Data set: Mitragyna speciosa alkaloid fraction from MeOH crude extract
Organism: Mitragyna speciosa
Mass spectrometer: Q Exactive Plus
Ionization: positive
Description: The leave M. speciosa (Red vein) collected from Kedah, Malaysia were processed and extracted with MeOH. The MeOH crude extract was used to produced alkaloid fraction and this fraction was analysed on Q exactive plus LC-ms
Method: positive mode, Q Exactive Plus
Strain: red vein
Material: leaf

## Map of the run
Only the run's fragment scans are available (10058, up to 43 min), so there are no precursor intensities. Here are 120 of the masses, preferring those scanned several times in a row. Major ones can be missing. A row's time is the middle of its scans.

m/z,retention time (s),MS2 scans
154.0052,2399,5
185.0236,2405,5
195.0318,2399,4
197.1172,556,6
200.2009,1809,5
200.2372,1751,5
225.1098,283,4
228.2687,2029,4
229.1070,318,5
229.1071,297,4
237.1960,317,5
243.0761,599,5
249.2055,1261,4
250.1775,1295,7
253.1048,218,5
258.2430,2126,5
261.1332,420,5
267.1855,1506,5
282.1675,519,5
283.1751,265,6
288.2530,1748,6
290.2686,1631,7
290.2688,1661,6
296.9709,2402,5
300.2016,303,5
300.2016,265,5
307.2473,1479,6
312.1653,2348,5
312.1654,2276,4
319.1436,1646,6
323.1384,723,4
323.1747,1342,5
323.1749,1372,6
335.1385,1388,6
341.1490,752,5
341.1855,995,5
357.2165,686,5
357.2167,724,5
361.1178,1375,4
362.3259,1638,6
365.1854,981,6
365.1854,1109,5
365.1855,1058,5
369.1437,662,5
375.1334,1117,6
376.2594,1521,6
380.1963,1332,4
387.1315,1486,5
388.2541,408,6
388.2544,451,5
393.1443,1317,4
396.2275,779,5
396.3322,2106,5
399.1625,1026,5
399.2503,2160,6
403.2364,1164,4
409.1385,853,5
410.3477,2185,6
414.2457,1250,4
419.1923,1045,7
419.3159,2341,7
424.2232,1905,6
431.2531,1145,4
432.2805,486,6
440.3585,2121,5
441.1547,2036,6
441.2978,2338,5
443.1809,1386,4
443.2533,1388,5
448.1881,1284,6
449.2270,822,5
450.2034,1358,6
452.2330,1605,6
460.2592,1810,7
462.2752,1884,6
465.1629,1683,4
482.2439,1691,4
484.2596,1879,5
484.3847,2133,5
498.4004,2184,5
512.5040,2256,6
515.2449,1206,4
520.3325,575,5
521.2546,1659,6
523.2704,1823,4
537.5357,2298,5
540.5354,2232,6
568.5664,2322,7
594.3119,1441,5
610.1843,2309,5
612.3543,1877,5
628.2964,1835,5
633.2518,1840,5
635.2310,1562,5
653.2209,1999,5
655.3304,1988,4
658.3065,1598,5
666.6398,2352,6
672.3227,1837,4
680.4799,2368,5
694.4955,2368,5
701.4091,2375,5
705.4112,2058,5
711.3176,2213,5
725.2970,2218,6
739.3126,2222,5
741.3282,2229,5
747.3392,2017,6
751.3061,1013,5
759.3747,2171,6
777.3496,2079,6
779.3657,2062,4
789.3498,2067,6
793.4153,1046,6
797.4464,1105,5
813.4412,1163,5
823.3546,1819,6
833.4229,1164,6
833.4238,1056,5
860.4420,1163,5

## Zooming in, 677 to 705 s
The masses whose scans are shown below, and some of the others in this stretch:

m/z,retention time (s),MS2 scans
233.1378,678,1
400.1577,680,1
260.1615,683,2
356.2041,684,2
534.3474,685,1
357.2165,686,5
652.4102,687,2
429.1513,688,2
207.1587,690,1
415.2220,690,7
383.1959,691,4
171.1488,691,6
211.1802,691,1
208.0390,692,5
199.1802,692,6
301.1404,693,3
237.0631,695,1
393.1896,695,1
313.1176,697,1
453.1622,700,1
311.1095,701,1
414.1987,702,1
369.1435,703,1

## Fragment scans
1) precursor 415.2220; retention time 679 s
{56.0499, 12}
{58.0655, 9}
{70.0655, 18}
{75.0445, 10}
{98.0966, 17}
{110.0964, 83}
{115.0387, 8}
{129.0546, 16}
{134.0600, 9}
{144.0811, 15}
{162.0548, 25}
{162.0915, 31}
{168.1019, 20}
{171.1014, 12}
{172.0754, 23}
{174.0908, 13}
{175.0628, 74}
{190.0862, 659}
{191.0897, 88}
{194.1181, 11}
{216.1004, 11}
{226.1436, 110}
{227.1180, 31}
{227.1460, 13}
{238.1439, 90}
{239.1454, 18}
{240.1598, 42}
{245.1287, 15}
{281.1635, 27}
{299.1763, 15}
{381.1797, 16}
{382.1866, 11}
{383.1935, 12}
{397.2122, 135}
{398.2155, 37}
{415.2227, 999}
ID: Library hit: 7-Hydroxymitragynine; C23H30N2O5; [M+H]+; CCC1CN2CCC3(O)C(=Nc4cccc(OC)c43)C2CC1C(=COC)C(=O)OC. Compound class: Alkaloids and derivatives / Corynanthean-type alkaloids.
Peaks: 98.0966 C6H12N+ | 110.0964 C7H12N+ | 129.0546 C6H9O3+ | 144.0811 C10H10N+ | 162.0548 C9H8NO2+ | 162.0915 C10H12NO+ | 168.1019 C9H14NO2+ | 171.1014 C9H15O3+ | 172.0754 C11H10NO+ | 174.0908 C11H12NO+ | 175.0628 C10H9NO2+• | 190.0862 C11H12NO2+ | 194.1181 C11H16NO2+ | 226.1436 C12H20NO3+ | 227.1180 C14H15N2O+ | 238.1439 C13H20NO3+ | 240.1598 C13H22NO3+ | 281.1635 C18H21N2O+ | 299.1763 C18H23N2O2+ | 381.1797 C22H25N2O4+ | 397.2122 C23H29N2O4+ loss of H2O | 415.2227 C23H31N2O5+ (precursor)

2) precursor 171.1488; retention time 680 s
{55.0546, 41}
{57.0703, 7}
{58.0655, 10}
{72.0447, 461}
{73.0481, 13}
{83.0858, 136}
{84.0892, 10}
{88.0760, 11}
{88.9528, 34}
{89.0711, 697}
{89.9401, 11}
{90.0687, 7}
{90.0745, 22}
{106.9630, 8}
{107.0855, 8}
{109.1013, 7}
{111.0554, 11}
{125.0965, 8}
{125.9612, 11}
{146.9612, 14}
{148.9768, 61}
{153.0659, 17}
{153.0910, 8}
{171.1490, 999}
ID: Likely formula C9H18N2O ([M+H]+, ion C9H19N2O+). Estimated probability 0.89.
Candidates for C9H18N2O [M+H]+, with the chance of each: 3-Cyclohexyl-1,1-dimethylurea, CN(C)C(=O)NC1CCCCC1 0.14 | none of these 0.86
Peaks: 55.0546 C4H7+ | 72.0447 C3H6NO+ loss of C6H13N | 83.0858 C6H11+ loss of C3H8N2O | 89.0711 C3H9N2O+ loss of C6H10 | 171.1490 C9H19N2O+ (precursor)

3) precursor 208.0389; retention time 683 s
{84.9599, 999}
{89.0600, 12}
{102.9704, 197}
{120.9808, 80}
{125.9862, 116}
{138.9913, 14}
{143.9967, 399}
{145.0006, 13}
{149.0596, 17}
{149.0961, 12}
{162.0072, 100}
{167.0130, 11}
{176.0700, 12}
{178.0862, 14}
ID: Likely calcium adduct ion: CaC7H10N3O2+. Estimated probability 0.80.

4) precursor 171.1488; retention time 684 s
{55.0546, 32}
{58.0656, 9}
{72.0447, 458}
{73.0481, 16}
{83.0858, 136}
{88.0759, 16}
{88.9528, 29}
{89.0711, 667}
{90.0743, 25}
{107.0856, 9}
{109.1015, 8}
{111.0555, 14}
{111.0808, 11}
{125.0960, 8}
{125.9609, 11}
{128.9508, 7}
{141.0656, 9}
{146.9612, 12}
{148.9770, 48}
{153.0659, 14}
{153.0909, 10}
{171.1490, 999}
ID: Likely formula C9H18N2O ([M+H]+, ion C9H19N2O+). Estimated probability 0.89.
Candidates for C9H18N2O [M+H]+, with the chance of each: 3-Cyclohexyl-1,1-dimethylurea, CN(C)C(=O)NC1CCCCC1 0.14 | none of these 0.86
Peaks: 55.0546 C4H7+ | 72.0447 C3H6NO+ loss of C6H13N | 83.0858 C6H11+ loss of C3H8N2O | 89.0711 C3H9N2O+ loss of C6H10 | 171.1490 C9H19N2O+ (precursor)

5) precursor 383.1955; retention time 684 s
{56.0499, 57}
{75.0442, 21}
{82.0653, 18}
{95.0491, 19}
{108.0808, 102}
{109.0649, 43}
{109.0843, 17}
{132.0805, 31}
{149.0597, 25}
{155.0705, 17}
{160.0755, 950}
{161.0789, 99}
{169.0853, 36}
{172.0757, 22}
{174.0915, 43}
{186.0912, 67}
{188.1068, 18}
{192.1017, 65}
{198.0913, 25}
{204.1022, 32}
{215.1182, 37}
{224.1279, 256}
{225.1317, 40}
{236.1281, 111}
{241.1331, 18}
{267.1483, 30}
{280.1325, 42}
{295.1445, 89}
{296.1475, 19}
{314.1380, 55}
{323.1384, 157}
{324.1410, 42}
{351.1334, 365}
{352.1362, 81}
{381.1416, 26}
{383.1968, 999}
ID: The ion is C22H27N2O4+. Estimated probability 1.00. Likely class: Corynanthean-type alkaloids. May be an in-source fragment.
Peaks: 56.0499 C3H6N+ | 108.0808 C7H10N+ | 109.0649 C7H9O+ | 160.0755 C10H10NO+ | 174.0915 C11H12NO+ | 186.0912 C12H12NO+ | 192.1017 C11H14NO2+ | 224.1279 C12H18NO3+ | 236.1281 C13H18NO3+ | 280.1325 C18H18NO2+ | 295.1445 C18H19N2O2+ loss of C4H8O2 | 314.1380 C18H20NO4+ loss of C4H7N | 323.1384 C19H19N2O3+ loss of C3H8O | 383.1968 C22H27N2O4+ (precursor)

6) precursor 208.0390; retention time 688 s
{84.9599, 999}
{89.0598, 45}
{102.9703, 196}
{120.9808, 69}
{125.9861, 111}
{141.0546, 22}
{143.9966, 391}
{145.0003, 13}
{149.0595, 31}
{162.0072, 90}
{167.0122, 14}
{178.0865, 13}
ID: Likely calcium adduct ion: CaC7H10N3O2+. Estimated probability 0.80.

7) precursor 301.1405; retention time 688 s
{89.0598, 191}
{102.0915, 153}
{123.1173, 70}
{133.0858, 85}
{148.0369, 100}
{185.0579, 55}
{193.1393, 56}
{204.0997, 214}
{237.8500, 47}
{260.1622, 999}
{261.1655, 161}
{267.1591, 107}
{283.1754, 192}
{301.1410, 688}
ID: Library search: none. No formula scored well. Fragments with one fitting formula: 123.1173 C9H15+, 89.0598 C4H9O2+. Commonly read as 89.0598 (polyethylene glycol unit), though other structures fit.

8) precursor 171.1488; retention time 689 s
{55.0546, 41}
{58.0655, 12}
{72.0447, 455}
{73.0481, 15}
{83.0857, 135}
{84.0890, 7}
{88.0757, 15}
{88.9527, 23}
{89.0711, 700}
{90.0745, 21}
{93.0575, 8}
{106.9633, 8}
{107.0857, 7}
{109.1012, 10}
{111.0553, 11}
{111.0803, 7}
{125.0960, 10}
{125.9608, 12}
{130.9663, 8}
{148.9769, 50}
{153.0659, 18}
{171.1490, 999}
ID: Likely formula C9H18N2O ([M+H]+, ion C9H19N2O+). Estimated probability 0.89.
Candidates for C9H18N2O [M+H]+, with the chance of each: 3-Cyclohexyl-1,1-dimethylurea, CN(C)C(=O)NC1CCCCC1 0.14 | none of these 0.86
Peaks: 55.0546 C4H7+ | 72.0447 C3H6NO+ loss of C6H13N | 83.0857 C6H11+ loss of C3H8N2O | 89.0711 C3H9N2O+ loss of C6H10 | 171.1490 C9H19N2O+ (precursor)

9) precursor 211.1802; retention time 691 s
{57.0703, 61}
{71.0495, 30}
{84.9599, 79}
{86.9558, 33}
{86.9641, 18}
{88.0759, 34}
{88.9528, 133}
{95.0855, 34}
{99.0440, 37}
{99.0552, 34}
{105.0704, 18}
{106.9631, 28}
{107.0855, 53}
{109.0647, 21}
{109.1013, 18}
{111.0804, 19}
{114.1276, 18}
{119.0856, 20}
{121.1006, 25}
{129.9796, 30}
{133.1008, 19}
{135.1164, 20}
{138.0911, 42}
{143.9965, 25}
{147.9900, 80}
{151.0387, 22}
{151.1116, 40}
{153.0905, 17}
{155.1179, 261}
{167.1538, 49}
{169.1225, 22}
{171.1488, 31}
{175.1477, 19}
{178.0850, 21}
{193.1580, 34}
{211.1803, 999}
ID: Best ion formula, uncertain: C12H23N2O+. This spectrum alone may not be enough to confirm it. Estimated probability 0.68.
Peaks: 57.0703 C4H9+ | 71.0495 C4H7O+ | 88.0759 C4H10NO+ | 95.0855 C7H11+ | 99.0552 C4H7N2O+ | 105.0704 C8H9+ | 107.0855 C8H11+ | 109.0647 C7H9O+ | 109.1013 C8H13+ | 111.0804 C7H11O+ | 114.1276 C7H16N+ loss of C5H7NO | 119.0856 C9H11+ | 121.1006 C9H13+ loss of C3H10N2O | 133.1008 C10H13+ | 135.1164 C10H15+ loss of C2H8N2O | 138.0911 C8H12NO+ loss of C4H11N | 151.1116 C10H15O+ loss of C2H8N2 | 155.1179 C8H15N2O+ loss of C4H8 | 167.1538 C10H19N2+ loss of C2H4O | 171.1488 C9H19N2O+ loss of C3H4 | 211.1803 C12H23N2O+ (precursor)

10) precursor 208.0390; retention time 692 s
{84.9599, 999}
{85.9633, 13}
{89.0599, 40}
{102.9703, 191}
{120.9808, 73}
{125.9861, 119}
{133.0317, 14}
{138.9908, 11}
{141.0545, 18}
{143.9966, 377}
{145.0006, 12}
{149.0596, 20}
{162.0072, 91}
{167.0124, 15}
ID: Likely calcium adduct ion: CaC7H10N3O2+. Estimated probability 0.80.

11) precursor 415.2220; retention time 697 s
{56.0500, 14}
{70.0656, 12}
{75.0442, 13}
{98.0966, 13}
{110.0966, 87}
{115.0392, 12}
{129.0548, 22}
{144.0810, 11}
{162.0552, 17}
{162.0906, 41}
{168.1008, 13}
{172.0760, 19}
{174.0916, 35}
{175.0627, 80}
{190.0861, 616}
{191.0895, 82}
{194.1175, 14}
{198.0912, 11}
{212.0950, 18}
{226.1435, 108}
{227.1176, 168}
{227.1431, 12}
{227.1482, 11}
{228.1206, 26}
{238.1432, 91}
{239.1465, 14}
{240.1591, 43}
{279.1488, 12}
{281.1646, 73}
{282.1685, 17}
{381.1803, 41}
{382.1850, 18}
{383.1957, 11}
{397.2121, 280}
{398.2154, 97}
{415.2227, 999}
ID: 7-Hydroxymitragynine, C23H30N2O5, [M+H]+, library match (level 2). SMILES CCC1CN2CCC3(O)C(=Nc4cccc(OC)c43)C2CC1C(=COC)C(=O)OC. Class: Alkaloids and derivatives / Corynanthean-type alkaloids.
Peaks: 98.0966 C6H12N+ | 110.0966 C7H12N+ | 129.0548 C6H9O3+ | 144.0810 C10H10N+ | 162.0552 C9H8NO2+ | 162.0906 C10H12NO+ | 172.0760 C11H10NO+ | 174.0916 C11H12NO+ | 175.0627 C10H9NO2+• | 190.0861 C11H12NO2+ | 194.1175 C11H16NO2+ | 226.1435 C12H20NO3+ | 227.1176 C14H15N2O+ | 227.1431 C16H19O+ | 238.1432 C13H20NO3+ | 240.1591 C13H22NO3+ | 281.1646 C18H21N2O+ | 381.1803 C22H25N2O4+ | 397.2121 C23H29N2O4+ loss of H2O | 415.2227 C23H31N2O5+ (precursor)

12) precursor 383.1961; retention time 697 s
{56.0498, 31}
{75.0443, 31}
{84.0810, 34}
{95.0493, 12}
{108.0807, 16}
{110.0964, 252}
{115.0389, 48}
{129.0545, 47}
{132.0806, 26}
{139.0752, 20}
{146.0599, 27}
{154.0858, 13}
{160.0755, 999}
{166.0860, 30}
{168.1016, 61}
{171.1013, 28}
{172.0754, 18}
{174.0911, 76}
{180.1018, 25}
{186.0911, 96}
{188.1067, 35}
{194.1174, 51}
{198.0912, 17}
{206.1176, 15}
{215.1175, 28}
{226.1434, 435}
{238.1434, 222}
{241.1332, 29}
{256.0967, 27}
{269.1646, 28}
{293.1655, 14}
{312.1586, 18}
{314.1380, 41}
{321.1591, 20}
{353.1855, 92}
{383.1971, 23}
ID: The ion is C22H27N2O4+. May be an in-source fragment. Estimated probability 0.99.
Peaks: 110.0964 C7H12N+ | 115.0389 C5H7O3+ | 129.0545 C6H9O3+ | 160.0755 C10H10NO+ | 168.1016 C9H14NO2+ | 174.0911 C11H12NO+ | 186.0911 C12H12NO+ | 194.1174 C11H16NO2+ | 226.1434 C12H20NO3+ | 238.1434 C13H20NO3+ | 314.1380 C18H20NO4+ loss of C4H7N | 353.1855 C21H25N2O3+ loss of CH2O | 383.1971 C22H27N2O4+ (precursor)

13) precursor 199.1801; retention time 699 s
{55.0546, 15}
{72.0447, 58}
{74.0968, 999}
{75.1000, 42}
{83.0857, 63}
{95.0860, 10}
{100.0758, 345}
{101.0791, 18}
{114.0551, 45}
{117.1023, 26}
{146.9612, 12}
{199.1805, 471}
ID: Likely formula C11H22N2O ([M+H]+, ion C11H23N2O+). Estimated probability 0.96. Likely class: Organic carbonic acids and derivatives.
Candidates for C11H22N2O [M+H]+, with the chance of each: 3-cyclohexyl-1,1-diethylurea, CCN(CC)C(=O)NC1CCCCC1 0.20 | none of these 0.80
Peaks: 72.0447 C3H6NO+ | 74.0968 C4H12N+ | 83.0857 C6H11+ | 100.0758 C5H10NO+ loss of C6H13N | 199.1805 C11H23N2O+ (precursor)

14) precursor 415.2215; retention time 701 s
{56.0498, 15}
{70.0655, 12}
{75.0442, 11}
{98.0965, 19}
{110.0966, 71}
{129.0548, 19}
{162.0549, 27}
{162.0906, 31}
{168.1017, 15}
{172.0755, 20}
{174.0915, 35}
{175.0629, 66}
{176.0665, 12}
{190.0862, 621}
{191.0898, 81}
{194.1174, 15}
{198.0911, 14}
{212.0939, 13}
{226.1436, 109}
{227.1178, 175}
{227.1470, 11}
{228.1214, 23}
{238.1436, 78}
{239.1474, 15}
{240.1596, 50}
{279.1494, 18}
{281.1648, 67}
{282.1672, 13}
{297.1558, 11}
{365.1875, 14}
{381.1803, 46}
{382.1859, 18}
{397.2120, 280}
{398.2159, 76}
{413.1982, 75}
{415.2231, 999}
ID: [M+H]+ of 7-Hydroxymitragynine (C23H30N2O5); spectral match. CCC1CN2CCC3(O)C(=Nc4cccc(OC)c43)C2CC1C(=COC)C(=O)OC. Compound class: Corynanthean-type alkaloids.
Peaks: 98.0965 C6H12N+ | 110.0966 C7H12N+ | 129.0548 C6H9O3+ | 162.0549 C9H8NO2+ | 162.0906 C10H12NO+ | 168.1017 C9H14NO2+ | 172.0755 C11H10NO+ | 174.0915 C11H12NO+ | 175.0629 C10H9NO2+• | 190.0862 C11H12NO2+ | 194.1174 C11H16NO2+ | 226.1436 C12H20NO3+ | 227.1178 C14H15N2O+ | 238.1436 C13H20NO3+ | 240.1596 C13H22NO3+ | 281.1648 C18H21N2O+ | 381.1803 C22H25N2O4+ | 397.2120 C23H29N2O4+ loss of H2O | 415.2231 C23H31N2O5+ (precursor)

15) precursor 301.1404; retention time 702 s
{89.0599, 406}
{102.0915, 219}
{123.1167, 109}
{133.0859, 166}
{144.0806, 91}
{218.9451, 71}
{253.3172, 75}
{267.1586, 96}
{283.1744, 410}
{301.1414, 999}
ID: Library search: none. No formula scored well. Fragments with one fitting formula: 144.0806 C10H10N+, 123.1167 C9H15+, 89.0599 C4H9O2+. Commonly read as 89.0599 (polyethylene glycol unit), though other structures fit.

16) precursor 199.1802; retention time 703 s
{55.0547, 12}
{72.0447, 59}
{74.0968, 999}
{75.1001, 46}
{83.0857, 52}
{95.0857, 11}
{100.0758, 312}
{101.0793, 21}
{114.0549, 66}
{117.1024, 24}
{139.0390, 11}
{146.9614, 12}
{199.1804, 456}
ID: Likely formula C11H22N2O ([M+H]+, ion C11H23N2O+). Estimated probability 0.95. Likely class: Organic carbonic acids and derivatives.
Candidates for C11H22N2O [M+H]+, with the chance of each: 3-cyclohexyl-1,1-diethylurea, CCN(CC)C(=O)NC1CCCCC1 0.20 | none of these 0.80
Peaks: 72.0447 C3H6NO+ | 74.0968 C4H12N+ | 83.0857 C6H11+ | 100.0758 C5H10NO+ loss of C6H13N | 199.1804 C11H23N2O+ (precursor)

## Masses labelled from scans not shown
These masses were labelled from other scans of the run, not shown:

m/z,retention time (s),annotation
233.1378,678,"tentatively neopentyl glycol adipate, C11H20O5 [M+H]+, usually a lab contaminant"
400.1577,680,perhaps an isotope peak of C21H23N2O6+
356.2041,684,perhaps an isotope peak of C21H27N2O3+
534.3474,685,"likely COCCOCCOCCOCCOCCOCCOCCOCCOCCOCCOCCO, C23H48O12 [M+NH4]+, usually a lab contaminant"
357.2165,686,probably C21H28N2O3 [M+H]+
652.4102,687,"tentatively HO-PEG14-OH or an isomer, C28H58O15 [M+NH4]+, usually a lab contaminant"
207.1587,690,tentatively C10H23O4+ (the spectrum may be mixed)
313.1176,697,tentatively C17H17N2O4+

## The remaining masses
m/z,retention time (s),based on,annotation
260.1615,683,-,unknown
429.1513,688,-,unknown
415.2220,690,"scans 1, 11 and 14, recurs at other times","putatively 7-Hydroxymitragynine, C23H30N2O5 [M+H]+ (perhaps background, or a peak's tail)"
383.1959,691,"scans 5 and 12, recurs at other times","C22H27N2O4+ (perhaps background, or a peak's tail)"
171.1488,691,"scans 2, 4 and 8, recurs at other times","probably C9H18N2O [M+H]+ (perhaps background, or a peak's tail)"
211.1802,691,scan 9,tentatively C12H23N2O+
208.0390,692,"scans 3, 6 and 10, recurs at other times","probably a calcium adduct ion (perhaps background, or a peak's tail)"
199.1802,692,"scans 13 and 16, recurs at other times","probably C11H22N2O [M+H]+ (perhaps background, or a peak's tail)"
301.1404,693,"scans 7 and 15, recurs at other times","unknown (perhaps background, or a peak's tail)"
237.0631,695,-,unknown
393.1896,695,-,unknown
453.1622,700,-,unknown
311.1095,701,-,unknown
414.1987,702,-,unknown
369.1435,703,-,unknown